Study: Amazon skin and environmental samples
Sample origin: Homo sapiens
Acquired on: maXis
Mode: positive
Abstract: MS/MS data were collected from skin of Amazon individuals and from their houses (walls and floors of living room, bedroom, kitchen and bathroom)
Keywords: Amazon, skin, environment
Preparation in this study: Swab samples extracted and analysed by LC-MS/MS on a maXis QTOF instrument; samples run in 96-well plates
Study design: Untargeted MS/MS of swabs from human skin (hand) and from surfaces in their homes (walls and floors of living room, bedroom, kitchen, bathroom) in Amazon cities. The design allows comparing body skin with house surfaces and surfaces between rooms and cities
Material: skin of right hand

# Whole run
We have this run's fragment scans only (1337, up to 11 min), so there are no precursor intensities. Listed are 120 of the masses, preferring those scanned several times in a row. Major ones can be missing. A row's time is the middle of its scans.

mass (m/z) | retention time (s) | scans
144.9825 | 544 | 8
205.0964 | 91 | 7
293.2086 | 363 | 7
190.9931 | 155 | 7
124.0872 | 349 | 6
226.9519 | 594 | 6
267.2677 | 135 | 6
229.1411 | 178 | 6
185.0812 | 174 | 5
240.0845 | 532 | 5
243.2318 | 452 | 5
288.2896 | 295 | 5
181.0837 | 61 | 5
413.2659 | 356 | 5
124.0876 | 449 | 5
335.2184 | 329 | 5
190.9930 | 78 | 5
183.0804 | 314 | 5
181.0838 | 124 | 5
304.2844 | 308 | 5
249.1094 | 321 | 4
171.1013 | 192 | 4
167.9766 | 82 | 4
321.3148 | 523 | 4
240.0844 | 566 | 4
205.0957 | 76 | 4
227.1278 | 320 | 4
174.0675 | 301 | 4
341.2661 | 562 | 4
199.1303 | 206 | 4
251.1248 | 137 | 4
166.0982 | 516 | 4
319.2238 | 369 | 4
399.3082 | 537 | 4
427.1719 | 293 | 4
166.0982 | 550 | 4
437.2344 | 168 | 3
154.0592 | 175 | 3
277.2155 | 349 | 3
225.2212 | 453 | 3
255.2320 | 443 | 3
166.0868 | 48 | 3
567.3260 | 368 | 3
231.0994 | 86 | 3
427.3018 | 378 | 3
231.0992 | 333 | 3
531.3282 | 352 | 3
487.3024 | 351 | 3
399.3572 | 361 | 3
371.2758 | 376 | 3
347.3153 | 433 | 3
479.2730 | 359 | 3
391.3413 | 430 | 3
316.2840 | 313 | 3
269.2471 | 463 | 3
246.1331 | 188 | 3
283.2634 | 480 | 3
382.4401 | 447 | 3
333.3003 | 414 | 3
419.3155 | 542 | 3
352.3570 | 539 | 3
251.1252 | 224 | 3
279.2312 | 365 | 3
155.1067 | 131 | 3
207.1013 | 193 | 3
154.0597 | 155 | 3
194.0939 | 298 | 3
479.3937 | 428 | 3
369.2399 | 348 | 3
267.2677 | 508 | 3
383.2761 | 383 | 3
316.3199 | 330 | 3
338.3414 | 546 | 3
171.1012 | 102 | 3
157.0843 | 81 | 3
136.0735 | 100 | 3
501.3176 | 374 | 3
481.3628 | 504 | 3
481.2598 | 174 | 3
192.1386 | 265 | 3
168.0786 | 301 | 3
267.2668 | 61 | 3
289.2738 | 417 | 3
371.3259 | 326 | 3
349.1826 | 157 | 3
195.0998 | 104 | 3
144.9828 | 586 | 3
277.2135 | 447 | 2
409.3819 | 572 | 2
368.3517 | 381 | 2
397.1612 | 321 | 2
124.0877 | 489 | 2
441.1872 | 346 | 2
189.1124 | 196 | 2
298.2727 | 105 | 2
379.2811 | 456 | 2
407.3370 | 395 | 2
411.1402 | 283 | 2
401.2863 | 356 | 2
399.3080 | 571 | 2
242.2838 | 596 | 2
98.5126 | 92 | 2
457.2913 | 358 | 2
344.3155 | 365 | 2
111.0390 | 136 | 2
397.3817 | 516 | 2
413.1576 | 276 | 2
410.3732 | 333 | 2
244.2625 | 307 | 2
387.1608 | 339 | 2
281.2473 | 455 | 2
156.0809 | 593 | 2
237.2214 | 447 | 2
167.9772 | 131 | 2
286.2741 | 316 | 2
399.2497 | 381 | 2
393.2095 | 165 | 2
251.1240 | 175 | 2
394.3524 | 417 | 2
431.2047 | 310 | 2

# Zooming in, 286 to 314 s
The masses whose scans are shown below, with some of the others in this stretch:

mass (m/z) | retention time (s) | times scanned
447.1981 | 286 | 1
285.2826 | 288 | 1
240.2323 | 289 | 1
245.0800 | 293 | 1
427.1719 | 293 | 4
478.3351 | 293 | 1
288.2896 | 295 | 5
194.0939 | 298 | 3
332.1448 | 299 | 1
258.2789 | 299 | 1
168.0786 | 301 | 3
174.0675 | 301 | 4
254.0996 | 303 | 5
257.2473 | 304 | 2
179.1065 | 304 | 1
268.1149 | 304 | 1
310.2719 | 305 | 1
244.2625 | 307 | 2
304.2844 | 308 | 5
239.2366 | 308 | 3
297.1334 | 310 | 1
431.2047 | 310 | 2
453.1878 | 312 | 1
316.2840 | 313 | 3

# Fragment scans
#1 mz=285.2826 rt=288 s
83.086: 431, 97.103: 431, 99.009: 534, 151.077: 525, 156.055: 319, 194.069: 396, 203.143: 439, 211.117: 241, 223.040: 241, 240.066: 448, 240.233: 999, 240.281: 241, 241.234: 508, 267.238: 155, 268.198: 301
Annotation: Small ions: 83.086 C6H11+.

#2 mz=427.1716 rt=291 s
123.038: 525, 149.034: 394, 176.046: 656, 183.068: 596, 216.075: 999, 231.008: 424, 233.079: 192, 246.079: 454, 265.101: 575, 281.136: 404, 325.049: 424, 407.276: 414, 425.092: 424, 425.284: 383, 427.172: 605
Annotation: Ion formula probably C22H28NaO7+. This scan alone may not settle the call.

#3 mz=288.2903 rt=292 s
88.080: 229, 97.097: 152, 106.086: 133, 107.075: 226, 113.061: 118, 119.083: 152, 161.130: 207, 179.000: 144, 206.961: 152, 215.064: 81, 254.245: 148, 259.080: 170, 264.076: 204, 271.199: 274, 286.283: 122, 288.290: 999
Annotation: Ion formula probably C17H38NO2+. Some main peaks are unassigned, so the spectrum may be mixed.

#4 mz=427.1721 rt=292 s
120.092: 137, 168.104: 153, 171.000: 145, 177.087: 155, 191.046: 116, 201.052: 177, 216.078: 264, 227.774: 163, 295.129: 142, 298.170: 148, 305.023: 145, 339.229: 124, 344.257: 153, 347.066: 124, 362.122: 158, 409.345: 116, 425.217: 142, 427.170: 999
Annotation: Ion formula probably C22H28NaO7+. This scan alone may not settle the call.

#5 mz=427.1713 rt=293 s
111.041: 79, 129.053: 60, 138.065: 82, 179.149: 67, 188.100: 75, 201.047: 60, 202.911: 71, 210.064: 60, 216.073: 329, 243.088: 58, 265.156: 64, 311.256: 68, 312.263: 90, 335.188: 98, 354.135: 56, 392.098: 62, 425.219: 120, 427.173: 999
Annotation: Ion formula probably C22H28NaO7+. This scan alone may not settle the call.

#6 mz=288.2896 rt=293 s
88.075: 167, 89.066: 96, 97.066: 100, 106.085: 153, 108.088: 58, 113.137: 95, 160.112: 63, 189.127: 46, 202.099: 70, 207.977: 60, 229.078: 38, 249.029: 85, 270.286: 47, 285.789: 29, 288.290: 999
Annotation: The ion is C17H38NO2+.

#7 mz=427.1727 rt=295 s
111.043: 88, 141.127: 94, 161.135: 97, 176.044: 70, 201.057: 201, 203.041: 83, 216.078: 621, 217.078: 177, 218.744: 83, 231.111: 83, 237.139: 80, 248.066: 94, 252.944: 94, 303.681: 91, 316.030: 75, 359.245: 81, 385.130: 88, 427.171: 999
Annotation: C22H28NaO7+; most likely C22H28O7 as [M+Na]+. No structure assigned.

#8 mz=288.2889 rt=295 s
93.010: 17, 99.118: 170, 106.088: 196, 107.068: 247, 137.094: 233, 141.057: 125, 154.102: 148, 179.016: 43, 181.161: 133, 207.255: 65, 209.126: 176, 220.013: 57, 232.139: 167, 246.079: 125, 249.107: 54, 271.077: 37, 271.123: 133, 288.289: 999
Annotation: Ion formula probably C17H38NO2+. This scan alone may not settle the call. Some main peaks are unassigned, so the spectrum may be mixed.

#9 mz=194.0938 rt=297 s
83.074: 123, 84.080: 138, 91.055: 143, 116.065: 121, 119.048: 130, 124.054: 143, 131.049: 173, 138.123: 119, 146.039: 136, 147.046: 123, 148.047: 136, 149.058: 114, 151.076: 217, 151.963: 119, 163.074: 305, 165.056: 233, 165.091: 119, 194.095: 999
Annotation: Small ions: 91.055 C7H7+, 84.080 C5H10N+. Possible markers: 91.055 (benzyl or tropylium), 84.080 (lysine or pipecolate immonium).

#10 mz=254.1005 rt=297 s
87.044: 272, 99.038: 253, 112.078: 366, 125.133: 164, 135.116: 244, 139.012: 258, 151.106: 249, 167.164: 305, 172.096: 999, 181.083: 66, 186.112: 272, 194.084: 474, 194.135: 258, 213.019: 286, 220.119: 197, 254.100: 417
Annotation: Small ions: 87.044 C4H7O2+.

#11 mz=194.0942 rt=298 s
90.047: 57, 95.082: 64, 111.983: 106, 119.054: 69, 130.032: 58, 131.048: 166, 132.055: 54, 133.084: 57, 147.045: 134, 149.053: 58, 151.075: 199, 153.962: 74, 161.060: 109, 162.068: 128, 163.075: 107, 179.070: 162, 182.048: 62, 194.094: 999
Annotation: Neutral losses: CH4O to 162.068.

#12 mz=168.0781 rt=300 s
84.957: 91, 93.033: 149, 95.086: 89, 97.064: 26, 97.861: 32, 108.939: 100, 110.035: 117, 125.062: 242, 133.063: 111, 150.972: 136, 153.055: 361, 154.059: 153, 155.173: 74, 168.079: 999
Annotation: Small ions: 153.055 C8H9O3+, 95.086 C7H11+.

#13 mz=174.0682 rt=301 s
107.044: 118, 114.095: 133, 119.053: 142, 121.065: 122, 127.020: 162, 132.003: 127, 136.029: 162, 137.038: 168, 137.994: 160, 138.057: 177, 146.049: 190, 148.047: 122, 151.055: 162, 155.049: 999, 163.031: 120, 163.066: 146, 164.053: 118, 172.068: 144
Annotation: Small ions: 121.065 C8H9O+.

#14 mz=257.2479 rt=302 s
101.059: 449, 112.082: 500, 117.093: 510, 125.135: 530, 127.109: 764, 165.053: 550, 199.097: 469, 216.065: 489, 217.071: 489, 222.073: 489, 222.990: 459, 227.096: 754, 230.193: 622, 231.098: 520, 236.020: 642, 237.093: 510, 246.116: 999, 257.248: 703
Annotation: Ion formula probably C16H33O2+. Some main peaks are unassigned, so the spectrum may be mixed.

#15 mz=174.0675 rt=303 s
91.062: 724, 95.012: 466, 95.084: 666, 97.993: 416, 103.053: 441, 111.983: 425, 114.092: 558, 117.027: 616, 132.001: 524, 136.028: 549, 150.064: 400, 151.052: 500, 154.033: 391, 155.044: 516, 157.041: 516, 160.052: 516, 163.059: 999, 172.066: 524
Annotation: Neutral losses: NH3 to 157.041. Small ions: 114.092 C6H12NO+, 95.012 C5H3O2+.

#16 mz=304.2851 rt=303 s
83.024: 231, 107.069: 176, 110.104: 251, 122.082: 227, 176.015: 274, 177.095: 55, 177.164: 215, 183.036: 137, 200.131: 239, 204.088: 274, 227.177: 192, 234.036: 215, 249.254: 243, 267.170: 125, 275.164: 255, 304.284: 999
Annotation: Ion formula probably C17H38NO3+. This scan alone may not settle the call. Some main peaks are unassigned, so the spectrum may be mixed.

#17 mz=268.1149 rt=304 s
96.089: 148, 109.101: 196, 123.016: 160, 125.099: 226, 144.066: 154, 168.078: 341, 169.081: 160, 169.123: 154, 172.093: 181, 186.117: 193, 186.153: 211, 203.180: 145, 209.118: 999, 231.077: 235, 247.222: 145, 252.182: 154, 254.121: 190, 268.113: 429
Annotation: Small ions: 169.123 C10H17O2+, 144.066 C6H10NO3+, 109.101 C8H13+.

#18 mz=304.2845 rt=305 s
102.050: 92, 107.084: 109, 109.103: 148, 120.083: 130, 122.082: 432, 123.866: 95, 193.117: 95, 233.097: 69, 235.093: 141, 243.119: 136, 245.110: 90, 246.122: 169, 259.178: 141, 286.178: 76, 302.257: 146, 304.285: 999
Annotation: Ion formula probably C17H38NO3+. This scan alone may not settle the call.

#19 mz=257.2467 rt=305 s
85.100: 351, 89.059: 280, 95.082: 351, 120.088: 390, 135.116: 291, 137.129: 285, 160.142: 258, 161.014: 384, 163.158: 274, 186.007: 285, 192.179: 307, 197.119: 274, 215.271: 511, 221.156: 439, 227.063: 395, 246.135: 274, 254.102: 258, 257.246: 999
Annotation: Ion formula probably C16H33O2+. This scan alone may not settle the call. Some main peaks are unassigned, so the spectrum may be mixed.

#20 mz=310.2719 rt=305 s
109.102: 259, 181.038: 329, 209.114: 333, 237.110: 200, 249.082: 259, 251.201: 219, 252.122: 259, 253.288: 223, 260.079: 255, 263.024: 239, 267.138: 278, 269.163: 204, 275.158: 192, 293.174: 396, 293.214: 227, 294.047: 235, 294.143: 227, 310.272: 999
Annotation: Ion formula probably C17H37NNaO2+. This ion alone may not settle the call. Some main peaks are unassigned, so the spectrum may be mixed.

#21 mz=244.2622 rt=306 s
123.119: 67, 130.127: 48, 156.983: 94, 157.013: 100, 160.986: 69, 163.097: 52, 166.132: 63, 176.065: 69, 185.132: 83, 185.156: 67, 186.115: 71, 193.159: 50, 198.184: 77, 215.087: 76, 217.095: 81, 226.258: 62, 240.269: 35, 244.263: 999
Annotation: Ion formula probably C15H34NO+. This scan alone may not settle the call.

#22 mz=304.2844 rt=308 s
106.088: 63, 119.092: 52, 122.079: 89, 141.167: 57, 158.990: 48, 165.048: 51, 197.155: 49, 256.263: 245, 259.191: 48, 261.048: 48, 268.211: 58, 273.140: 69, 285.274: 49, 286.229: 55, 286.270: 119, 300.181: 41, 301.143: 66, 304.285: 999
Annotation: Ion formula probably C17H38NO3+.

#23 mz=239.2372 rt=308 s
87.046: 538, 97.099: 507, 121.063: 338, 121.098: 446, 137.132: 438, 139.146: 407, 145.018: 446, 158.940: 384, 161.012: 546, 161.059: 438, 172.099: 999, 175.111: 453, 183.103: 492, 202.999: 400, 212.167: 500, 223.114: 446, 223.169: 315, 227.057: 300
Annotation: Ion formula probably C16H31O+. Some main peaks are unassigned, so the spectrum may be mixed.

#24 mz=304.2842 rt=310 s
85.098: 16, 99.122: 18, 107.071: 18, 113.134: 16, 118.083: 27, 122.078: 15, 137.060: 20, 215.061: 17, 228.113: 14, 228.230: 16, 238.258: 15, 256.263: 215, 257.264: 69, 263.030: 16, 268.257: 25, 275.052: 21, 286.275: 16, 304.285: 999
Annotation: Ion formula probably C17H38NO3+. Estimated probability 0.60.
Peak formulas, by exact mass:
m/z 304.285 C17H38NO3+ precursor
m/z 286.275 C17H36NO2+ (H2O lost)
m/z 256.263 C16H34NO+ (CH4O2 lost)
m/z 107.071 C4H11O3+

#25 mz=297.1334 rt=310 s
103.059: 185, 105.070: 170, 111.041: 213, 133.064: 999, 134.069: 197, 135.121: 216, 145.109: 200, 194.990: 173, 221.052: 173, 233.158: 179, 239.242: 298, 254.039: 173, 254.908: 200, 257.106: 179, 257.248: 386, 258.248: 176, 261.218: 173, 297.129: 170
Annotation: Small ions: 105.070 C8H9+.

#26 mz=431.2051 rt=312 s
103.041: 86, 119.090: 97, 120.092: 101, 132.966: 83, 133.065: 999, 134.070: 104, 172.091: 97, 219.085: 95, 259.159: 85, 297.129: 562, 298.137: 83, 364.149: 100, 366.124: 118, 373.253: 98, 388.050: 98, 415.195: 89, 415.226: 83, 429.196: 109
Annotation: Ion formula probably C24H31O7+. This scan alone may not settle the call. Estimated probability 0.72.
Peak formulas, by exact mass:
m/z 297.129 C22H17O+
m/z 219.085 C9H15O6+
m/z 133.065 C9H9O+

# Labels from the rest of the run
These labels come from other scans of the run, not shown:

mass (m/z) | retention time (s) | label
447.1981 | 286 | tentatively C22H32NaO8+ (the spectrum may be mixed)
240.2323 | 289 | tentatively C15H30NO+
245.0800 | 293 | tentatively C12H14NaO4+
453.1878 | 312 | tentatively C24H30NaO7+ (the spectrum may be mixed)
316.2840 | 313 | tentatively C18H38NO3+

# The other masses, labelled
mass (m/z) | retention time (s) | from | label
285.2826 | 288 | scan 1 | not assigned
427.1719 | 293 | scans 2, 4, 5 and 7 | probably C22H28O7 [M+Na]+
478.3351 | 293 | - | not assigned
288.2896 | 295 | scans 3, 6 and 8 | tentatively C17H38NO2+ (the spectrum may be mixed)
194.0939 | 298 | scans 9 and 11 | not assigned
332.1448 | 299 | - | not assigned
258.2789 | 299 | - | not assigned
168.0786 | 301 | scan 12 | not assigned
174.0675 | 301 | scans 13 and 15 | not assigned
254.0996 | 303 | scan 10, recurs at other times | not assigned (perhaps background, or a peak's tail)
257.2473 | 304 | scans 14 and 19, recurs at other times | tentatively C16H33O2+ (the spectrum may be mixed) (perhaps background, or a peak's tail)
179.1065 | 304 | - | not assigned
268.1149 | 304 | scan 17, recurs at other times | not assigned (perhaps background, or a peak's tail)
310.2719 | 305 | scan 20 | tentatively C17H37NNaO2+ (the spectrum may be mixed)
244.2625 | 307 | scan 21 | tentatively C15H34NO+
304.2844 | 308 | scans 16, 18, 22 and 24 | tentatively C17H38NO3+ (the spectrum may be mixed)
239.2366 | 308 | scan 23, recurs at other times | tentatively C16H31O+ (the spectrum may be mixed) (perhaps background, or a peak's tail)
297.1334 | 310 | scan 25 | not assigned
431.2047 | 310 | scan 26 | tentatively C24H31O7+